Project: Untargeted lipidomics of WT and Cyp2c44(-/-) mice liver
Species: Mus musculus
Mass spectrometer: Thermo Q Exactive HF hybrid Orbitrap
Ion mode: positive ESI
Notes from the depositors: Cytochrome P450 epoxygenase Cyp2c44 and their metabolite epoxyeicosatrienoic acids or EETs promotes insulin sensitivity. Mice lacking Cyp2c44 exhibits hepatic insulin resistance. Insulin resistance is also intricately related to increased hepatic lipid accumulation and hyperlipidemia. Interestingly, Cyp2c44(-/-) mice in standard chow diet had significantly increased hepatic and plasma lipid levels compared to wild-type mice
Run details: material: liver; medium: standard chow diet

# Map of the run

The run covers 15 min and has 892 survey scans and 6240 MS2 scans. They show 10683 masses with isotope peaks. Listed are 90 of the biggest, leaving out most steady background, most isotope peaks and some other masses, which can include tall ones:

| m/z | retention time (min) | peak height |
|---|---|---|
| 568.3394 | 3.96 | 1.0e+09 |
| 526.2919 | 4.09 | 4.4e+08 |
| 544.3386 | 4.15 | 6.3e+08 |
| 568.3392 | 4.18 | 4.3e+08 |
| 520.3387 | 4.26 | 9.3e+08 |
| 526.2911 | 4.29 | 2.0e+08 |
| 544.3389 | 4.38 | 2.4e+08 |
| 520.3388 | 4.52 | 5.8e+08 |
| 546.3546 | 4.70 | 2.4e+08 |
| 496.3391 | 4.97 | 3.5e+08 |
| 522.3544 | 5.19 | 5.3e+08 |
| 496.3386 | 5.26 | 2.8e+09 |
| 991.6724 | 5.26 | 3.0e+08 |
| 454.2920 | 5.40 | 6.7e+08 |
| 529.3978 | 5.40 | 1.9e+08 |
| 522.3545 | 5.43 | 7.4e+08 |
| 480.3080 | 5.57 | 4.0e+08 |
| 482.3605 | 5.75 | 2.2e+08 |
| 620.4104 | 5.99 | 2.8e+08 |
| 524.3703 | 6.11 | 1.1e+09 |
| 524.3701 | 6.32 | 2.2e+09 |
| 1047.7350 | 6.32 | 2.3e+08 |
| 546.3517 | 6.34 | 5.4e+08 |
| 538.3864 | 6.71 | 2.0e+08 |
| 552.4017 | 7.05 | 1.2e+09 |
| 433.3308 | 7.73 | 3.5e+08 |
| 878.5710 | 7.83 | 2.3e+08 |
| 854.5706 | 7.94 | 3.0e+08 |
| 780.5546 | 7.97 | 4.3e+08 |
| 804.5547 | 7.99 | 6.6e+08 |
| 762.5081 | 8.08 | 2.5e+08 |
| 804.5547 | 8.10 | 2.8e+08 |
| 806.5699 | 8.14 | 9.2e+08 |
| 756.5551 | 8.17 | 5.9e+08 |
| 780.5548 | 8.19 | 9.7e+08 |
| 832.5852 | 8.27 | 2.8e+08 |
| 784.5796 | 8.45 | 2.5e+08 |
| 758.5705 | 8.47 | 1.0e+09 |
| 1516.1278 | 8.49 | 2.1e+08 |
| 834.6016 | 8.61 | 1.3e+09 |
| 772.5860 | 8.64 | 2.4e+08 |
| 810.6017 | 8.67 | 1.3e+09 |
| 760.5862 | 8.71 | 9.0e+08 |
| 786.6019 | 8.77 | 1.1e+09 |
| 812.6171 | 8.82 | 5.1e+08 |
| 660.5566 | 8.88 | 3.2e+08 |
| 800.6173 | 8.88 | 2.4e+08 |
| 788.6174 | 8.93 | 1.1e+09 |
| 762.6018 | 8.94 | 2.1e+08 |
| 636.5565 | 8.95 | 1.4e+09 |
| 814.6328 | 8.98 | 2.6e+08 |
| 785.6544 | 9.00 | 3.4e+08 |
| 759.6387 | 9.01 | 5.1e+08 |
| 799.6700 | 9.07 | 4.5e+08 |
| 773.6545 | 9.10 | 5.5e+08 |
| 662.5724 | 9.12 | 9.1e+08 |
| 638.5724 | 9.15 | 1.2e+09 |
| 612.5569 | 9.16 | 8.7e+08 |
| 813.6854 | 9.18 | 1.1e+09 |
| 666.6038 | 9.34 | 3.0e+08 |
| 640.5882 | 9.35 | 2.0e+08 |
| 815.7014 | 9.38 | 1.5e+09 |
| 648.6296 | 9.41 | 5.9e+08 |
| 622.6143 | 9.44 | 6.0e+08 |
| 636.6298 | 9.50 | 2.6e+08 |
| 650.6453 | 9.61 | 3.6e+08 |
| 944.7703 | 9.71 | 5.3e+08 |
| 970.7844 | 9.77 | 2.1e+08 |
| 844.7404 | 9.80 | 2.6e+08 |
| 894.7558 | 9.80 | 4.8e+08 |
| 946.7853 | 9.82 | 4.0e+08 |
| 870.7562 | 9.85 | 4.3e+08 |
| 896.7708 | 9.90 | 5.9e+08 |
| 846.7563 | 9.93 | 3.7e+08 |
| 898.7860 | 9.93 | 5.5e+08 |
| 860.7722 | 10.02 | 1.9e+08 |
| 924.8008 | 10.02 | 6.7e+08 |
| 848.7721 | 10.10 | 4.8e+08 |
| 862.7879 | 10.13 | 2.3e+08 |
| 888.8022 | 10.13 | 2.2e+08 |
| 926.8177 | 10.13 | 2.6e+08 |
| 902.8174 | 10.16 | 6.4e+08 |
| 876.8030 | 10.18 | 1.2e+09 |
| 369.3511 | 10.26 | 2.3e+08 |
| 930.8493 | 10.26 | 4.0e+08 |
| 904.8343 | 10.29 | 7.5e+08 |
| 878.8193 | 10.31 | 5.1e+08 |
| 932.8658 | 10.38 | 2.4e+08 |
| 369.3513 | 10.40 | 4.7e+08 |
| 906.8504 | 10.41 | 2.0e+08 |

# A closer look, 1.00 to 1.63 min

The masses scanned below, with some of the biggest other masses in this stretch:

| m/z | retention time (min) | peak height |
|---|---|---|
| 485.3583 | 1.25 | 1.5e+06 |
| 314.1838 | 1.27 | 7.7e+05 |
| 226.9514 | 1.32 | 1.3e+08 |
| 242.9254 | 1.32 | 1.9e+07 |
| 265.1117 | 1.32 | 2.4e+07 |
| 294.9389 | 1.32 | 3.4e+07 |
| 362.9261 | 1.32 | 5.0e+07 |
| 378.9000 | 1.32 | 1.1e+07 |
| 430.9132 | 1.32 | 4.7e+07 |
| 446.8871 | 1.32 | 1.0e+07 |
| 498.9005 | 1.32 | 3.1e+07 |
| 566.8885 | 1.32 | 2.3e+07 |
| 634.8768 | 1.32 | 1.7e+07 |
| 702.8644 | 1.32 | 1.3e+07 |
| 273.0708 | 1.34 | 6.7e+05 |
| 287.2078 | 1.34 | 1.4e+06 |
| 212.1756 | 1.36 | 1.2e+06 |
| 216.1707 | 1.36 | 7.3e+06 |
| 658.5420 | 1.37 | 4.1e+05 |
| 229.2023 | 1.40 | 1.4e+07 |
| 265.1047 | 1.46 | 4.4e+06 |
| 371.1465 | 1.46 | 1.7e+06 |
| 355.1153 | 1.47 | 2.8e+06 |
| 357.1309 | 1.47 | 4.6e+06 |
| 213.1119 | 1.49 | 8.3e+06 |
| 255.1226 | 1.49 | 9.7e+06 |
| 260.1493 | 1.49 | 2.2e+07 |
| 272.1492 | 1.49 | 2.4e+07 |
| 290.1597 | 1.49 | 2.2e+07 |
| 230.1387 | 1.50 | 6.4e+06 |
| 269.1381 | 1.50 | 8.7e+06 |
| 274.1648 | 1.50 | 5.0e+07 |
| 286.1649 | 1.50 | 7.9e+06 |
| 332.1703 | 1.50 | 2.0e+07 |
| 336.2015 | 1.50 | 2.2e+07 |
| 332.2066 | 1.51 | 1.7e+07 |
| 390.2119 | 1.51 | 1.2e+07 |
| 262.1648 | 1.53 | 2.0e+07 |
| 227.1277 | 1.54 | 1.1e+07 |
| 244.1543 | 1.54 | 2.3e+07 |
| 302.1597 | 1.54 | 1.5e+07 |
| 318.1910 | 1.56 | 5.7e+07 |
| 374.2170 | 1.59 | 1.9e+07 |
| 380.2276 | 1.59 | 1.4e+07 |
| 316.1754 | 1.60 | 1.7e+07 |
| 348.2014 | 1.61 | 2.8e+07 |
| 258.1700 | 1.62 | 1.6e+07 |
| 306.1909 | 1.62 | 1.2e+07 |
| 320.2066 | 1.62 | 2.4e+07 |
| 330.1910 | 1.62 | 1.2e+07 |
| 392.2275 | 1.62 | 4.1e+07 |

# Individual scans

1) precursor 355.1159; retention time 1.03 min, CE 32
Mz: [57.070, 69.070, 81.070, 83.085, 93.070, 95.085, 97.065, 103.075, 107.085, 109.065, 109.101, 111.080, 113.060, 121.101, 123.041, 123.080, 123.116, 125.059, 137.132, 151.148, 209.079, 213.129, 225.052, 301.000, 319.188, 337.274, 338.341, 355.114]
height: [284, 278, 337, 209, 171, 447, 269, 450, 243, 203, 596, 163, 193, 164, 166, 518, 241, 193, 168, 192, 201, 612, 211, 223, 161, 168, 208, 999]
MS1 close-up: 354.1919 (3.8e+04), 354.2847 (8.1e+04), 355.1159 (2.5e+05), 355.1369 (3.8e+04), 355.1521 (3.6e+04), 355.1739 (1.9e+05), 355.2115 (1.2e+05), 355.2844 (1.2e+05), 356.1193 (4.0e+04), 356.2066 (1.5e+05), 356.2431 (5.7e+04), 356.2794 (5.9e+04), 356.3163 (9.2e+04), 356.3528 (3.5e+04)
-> Ion C15H24KO7+, likely [M+K]+ of C15H24O7; structure open. This ion alone may not settle the call. (p = 0.87) The spectrum may be mixed.

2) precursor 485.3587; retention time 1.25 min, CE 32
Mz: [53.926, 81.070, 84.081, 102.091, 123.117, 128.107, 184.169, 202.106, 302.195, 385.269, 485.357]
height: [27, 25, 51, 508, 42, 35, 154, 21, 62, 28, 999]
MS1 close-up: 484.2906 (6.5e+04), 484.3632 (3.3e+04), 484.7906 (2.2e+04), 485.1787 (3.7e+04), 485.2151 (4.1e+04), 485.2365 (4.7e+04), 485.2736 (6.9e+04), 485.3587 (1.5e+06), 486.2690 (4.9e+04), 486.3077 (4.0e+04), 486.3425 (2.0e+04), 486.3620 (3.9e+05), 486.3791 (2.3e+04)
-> Likely CC1(C)CC(OC(=O)CCC(=O)OC2CC(C)(C)N(CCO)C(C)(C)C2)CC(C)(C)N1CCO (C26H48N2O6, [M+H]+). (p = 0.71). Likely class: Piperidines.
Ranked candidates for C26H48N2O6 [M+H]+:
  71% CC1(C)CC(OC(=O)CCC(=O)OC2CC(C)(C)N(CCO)C(C)(C)C2)CC(C)(C)N1CCO
  4% CCON1C(C)(C)CC(OC(=O)CCC(=O)OC2CC(C)(C)N(OCC)C(C)(C)C2)CC1(C)C
  25% something else

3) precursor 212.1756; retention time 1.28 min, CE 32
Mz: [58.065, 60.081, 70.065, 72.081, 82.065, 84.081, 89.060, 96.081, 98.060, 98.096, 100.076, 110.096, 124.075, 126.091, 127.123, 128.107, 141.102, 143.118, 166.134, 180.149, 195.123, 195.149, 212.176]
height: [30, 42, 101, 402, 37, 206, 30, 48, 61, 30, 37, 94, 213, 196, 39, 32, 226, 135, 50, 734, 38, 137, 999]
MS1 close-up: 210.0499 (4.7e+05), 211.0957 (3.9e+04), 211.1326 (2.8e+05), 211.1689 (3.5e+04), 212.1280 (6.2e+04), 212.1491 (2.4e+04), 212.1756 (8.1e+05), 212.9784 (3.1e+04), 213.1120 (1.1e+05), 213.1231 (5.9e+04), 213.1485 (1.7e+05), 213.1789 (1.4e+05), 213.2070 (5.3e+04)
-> The ion is C11H22N3O+. (p = 0.92)

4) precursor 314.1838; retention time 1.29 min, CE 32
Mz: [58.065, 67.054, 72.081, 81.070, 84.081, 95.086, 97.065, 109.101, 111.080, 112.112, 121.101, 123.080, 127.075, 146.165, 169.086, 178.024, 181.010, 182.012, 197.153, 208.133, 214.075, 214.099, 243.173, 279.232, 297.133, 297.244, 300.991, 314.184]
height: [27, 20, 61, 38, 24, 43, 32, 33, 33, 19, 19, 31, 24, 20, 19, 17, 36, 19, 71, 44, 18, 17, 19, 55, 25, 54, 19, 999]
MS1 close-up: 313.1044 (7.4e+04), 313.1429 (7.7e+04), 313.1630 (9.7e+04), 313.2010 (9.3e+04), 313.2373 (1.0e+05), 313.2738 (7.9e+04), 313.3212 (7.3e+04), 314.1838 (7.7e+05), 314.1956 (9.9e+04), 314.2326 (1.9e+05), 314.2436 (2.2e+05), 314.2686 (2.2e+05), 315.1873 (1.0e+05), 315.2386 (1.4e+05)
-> Ion C16H25N3NaO2+, likely [M+Na]+ of C16H25N3O2; structure open. This ion alone may not settle the call. (p = 0.92)

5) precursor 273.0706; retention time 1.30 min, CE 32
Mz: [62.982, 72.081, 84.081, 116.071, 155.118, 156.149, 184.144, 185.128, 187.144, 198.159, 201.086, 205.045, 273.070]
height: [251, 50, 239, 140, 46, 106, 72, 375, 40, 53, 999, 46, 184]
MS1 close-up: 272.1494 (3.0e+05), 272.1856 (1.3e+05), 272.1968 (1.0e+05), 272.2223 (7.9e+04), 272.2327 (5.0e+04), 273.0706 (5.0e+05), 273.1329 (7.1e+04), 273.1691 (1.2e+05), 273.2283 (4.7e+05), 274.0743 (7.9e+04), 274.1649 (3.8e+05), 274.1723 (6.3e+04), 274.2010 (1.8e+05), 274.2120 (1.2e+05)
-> Fragments with one fitting formula: 116.071 C5H10NO2+, 84.081 C5H10N+, 72.081 C4H10N+. Possible markers: 84.081 (lysine or pipecolate immonium). No formula scored well. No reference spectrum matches. The spectrum may be mixed.

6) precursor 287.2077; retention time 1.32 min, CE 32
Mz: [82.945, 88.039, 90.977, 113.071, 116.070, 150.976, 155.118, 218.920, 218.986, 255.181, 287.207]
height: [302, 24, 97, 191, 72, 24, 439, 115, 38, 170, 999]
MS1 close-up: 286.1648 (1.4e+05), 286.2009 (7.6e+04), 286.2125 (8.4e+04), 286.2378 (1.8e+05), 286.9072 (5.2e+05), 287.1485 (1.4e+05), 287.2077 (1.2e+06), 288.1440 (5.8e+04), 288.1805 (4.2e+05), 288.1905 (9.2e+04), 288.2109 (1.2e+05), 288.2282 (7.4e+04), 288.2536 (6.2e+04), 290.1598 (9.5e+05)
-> The ion is C13H27N4O3+. (p = 0.91)

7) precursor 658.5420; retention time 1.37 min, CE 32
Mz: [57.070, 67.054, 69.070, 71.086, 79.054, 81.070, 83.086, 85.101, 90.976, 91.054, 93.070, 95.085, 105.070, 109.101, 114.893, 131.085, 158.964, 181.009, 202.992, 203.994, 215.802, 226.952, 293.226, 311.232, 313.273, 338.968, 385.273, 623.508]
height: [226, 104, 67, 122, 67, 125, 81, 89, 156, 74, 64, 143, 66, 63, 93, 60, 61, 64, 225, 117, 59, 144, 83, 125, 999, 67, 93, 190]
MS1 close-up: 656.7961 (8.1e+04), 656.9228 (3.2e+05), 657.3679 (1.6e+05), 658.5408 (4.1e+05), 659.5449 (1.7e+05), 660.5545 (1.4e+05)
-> Best ion formula, uncertain: C41H72NO5+.

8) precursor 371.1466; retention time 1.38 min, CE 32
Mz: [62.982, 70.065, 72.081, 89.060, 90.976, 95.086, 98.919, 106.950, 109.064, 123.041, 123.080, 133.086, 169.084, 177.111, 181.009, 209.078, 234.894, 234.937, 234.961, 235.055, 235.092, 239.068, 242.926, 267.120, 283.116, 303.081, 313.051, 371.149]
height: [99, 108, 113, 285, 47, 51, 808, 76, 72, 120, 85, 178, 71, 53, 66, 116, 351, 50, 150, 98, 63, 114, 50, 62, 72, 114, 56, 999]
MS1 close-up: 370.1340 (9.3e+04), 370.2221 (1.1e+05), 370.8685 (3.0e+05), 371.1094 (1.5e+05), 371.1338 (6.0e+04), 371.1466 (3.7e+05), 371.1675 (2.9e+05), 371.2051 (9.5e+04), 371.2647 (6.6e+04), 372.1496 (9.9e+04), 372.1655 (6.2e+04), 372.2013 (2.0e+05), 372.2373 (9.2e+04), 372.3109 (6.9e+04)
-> Fragments with one fitting formula: 95.086 C7H11+, 89.060 C4H9O2+, 72.081 C4H10N+, 70.065 C4H8N+. Possible markers: 89.060 (polyethylene glycol unit). No formula scored well. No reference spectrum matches. The spectrum may be mixed.

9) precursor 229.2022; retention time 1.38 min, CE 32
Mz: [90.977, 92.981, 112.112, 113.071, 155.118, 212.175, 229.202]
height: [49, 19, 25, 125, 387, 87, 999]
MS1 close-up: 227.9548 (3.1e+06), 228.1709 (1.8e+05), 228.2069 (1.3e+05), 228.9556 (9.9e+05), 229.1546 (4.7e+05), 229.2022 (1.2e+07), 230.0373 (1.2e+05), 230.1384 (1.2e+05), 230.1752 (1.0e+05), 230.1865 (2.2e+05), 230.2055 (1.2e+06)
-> Ion C11H25N4O+, likely [M+H]+ of C11H24N4O; structure open. (p = 0.92).
Ranked candidates for C11H24N4O [M+H]+:
  15% NCCCNCCCCN1CCCNC1=O (in silico)
  3% N-(3-aminopropyl)-N'-(3-isocyanatopropyl)butane-1,4-diamine, NCCCNCCCCNCCCN=C=O
  82% something else

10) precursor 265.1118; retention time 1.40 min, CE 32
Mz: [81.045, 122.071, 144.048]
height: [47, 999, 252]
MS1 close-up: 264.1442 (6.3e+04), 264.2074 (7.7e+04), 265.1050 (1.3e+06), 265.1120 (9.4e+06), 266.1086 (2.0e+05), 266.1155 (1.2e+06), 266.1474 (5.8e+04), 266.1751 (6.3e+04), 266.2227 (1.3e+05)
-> The ion is C12H17N4OS+. (p = 1.00) Likely class: Diazines.

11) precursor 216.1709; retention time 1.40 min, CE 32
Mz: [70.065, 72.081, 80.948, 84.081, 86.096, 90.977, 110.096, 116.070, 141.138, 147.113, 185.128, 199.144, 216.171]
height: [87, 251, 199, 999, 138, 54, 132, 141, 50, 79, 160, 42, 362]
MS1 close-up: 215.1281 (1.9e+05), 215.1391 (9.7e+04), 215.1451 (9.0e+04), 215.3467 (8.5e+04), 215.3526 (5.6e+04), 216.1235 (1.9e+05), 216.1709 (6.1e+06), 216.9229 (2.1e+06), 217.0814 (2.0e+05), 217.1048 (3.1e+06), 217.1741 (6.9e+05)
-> Ion C10H22N3O2+, likely [M+H]+ of C10H21N3O2; structure open. (p = 0.86)

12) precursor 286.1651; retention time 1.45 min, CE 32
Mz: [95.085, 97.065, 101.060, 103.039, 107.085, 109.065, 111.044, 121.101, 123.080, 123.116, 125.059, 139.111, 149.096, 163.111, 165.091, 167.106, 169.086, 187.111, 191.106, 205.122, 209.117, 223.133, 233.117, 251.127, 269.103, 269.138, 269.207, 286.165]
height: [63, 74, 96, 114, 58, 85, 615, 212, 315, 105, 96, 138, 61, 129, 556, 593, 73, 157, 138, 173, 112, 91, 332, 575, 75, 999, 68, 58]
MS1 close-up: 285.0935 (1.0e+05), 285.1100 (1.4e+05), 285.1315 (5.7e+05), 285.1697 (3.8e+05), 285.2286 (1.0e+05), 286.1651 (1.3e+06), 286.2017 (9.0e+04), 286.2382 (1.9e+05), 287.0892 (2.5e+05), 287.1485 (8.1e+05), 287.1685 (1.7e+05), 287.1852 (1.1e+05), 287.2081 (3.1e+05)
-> Ion C14H24NO5+, likely [M+NH4]+ of C14H20O5; structure open. (p = 0.95)

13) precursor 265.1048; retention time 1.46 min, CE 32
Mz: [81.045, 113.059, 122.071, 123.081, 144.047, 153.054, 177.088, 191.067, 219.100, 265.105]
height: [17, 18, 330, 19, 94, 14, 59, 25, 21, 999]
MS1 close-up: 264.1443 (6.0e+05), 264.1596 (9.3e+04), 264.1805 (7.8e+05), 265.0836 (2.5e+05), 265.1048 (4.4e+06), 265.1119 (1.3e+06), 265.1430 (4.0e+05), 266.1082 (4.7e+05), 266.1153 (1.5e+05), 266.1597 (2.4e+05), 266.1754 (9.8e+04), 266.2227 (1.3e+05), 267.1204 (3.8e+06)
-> The ion is C12H18NaO5+. This ion alone may not settle the call. (p = 0.97)

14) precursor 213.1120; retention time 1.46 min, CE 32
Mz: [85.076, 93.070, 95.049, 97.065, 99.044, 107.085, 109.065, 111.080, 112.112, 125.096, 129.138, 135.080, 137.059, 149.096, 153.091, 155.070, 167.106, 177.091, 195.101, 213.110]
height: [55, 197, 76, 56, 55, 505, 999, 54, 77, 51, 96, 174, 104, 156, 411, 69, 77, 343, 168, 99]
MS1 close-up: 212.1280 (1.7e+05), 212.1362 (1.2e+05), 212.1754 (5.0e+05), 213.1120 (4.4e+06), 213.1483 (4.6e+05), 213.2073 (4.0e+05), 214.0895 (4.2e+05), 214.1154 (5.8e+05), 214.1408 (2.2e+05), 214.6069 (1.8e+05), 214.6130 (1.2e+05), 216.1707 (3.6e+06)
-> The ion is C11H17O4+. (p = 1.00)

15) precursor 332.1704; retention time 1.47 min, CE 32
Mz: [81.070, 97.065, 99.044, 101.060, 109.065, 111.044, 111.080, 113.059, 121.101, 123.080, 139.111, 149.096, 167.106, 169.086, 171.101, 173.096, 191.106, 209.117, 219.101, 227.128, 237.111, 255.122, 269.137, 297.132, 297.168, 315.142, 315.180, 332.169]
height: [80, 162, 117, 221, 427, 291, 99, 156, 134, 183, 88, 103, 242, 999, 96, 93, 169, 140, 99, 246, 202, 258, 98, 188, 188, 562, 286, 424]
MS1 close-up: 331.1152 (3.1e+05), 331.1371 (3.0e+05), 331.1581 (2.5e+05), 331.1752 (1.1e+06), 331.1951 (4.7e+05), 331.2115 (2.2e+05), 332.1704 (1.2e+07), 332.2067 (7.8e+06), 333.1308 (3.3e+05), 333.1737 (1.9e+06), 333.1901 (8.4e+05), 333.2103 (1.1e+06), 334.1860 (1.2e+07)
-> Ion C15H26NO7+, likely [M+NH4]+ of C15H22O7; structure open. (p = 0.93)

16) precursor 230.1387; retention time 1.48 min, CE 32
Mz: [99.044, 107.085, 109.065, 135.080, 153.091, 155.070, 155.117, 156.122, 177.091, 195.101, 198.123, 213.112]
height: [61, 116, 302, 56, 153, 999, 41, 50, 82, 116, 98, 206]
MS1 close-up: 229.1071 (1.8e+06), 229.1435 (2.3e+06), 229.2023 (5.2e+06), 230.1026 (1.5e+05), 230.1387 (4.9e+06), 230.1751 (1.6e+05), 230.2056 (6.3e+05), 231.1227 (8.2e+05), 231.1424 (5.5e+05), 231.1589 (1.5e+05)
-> Ion C11H20NO4+, likely [M+NH4]+ of C11H16O4; structure open. (p = 0.97)

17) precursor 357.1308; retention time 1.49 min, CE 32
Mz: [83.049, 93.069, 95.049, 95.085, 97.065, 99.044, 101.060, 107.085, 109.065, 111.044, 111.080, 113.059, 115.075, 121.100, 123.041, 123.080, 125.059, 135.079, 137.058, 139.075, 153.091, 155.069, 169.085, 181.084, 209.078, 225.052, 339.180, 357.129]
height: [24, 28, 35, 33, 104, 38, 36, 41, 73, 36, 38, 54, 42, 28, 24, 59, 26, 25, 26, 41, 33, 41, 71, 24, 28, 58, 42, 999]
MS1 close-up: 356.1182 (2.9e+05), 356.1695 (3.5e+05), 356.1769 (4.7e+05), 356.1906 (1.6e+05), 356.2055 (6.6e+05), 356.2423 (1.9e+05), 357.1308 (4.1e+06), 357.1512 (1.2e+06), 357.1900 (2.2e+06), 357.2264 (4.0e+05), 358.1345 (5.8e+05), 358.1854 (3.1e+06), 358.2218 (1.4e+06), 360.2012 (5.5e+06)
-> Ion C18H22NaO6+, likely [M+Na]+ of C18H22O6; structure open. (p = 0.91).
Ranked candidates for C18H22O6 [M+Na]+:
  11% aigialomycin D, CC1CC=CC(O)C(O)CCC=Cc2cc(O)cc(O)c2C(=O)O1
  4% CC1CC(O)CC(=O)CCCC=Cc2cc(O)cc(O)c2C(=O)O1
  85% something else

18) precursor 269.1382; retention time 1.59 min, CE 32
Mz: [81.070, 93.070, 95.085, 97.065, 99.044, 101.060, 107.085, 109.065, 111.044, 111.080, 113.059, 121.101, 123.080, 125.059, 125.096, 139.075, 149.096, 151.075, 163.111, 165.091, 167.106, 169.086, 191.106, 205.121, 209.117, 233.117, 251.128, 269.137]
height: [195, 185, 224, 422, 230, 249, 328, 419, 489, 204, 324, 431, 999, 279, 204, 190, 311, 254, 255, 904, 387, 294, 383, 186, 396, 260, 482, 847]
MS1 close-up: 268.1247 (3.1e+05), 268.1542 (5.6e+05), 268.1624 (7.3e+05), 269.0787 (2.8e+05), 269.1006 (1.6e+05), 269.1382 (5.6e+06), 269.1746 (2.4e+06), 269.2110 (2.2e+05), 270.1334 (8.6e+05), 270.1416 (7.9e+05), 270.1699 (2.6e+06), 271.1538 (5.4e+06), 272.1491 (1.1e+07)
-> Comes out with scan 12, and together they fit one molecule, C14H20O5, as [M+NH4]+ there and [M+H]+ here. That would make the ion C14H21O5+.

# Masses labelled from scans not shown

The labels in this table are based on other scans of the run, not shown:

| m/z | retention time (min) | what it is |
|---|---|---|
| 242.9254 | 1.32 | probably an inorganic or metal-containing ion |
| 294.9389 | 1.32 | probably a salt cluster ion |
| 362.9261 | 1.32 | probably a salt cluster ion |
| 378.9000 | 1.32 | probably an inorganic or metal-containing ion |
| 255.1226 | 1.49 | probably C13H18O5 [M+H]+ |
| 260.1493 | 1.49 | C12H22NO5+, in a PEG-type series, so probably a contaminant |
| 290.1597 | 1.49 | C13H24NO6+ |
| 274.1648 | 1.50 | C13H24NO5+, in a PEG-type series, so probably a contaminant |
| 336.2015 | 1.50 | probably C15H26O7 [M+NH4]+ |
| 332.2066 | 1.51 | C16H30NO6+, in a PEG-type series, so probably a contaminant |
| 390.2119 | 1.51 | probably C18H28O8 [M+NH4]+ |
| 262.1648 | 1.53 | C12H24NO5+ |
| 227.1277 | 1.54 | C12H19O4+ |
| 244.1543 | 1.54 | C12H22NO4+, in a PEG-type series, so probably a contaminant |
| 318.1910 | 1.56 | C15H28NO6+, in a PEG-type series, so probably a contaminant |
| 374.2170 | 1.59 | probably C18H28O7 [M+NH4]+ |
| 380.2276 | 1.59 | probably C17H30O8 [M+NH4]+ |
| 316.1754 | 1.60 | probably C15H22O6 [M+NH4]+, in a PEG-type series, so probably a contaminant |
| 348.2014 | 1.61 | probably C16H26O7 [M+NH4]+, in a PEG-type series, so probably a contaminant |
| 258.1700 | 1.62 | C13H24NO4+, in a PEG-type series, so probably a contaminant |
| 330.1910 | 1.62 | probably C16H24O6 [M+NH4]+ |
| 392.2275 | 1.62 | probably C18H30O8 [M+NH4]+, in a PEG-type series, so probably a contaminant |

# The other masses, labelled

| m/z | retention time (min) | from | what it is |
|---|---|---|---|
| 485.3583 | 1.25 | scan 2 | likely CC1(C)CC(OC(=O)CCC(=O)OC2CC(C)(C)N(CCO)C(C)(C)C2)CC(C)(C)N1CCO, C26H48N2O6 [M+H]+, usually a lab contaminant |
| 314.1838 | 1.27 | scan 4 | probably C16H25N3O2 [M+Na]+ |
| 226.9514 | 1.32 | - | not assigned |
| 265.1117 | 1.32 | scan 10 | C12H17N4OS+ |
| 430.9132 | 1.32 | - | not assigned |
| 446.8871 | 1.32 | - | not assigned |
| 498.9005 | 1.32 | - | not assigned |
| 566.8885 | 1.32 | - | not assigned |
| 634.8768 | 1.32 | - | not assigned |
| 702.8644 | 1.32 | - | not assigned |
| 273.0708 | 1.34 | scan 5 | not assigned |
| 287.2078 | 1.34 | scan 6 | C13H27N4O3+ |
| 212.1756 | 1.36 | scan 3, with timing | probably [M+H-NH3]+ of the molecule that gives 229.2023 (C11H24N4O) |
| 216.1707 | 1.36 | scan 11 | probably C10H21N3O2 [M+H]+ |
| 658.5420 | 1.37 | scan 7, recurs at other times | tentatively C41H72NO5+ (perhaps background, or a peak's tail) |
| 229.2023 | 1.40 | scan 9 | probably C11H24N4O [M+H]+ |
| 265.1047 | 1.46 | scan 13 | probably C12H18NaO5+ |
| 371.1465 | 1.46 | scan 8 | not assigned |
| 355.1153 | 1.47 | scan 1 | probably C15H24O7 [M+K]+ (the spectrum may be mixed) |
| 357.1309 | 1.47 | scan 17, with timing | probably C18H22O6 [M+Na]+, though it may just be [M+K]+ of the molecule that gives 336.2015 (C15H26O7) |
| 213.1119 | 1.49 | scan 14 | C11H17O4+ |
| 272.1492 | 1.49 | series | likely an ethoxylated polymer, in a series 44.026 Da apart in neutral mass |
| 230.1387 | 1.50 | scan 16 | probably C11H16O4 [M+NH4]+, in a PEG-type series, so probably a contaminant |
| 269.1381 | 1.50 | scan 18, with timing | probably [M+H]+ of the molecule that gives 286.1649 (C14H20O5) |
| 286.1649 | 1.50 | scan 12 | probably C14H20O5 [M+NH4]+ |
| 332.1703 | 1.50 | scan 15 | probably C15H22O7 [M+NH4]+ |
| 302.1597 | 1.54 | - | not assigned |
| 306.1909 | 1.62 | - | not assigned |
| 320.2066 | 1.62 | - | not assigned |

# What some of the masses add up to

- At 1.40 min, 2 masses probably come from one molecule, C11H24N4O: 229.2023 [M+H]+ and 212.1756 [M+H-NH3]+.
- At 1.50 min, 2 masses probably come from one molecule, C14H20O5: 286.1649 [M+NH4]+ and 269.1381 [M+H]+.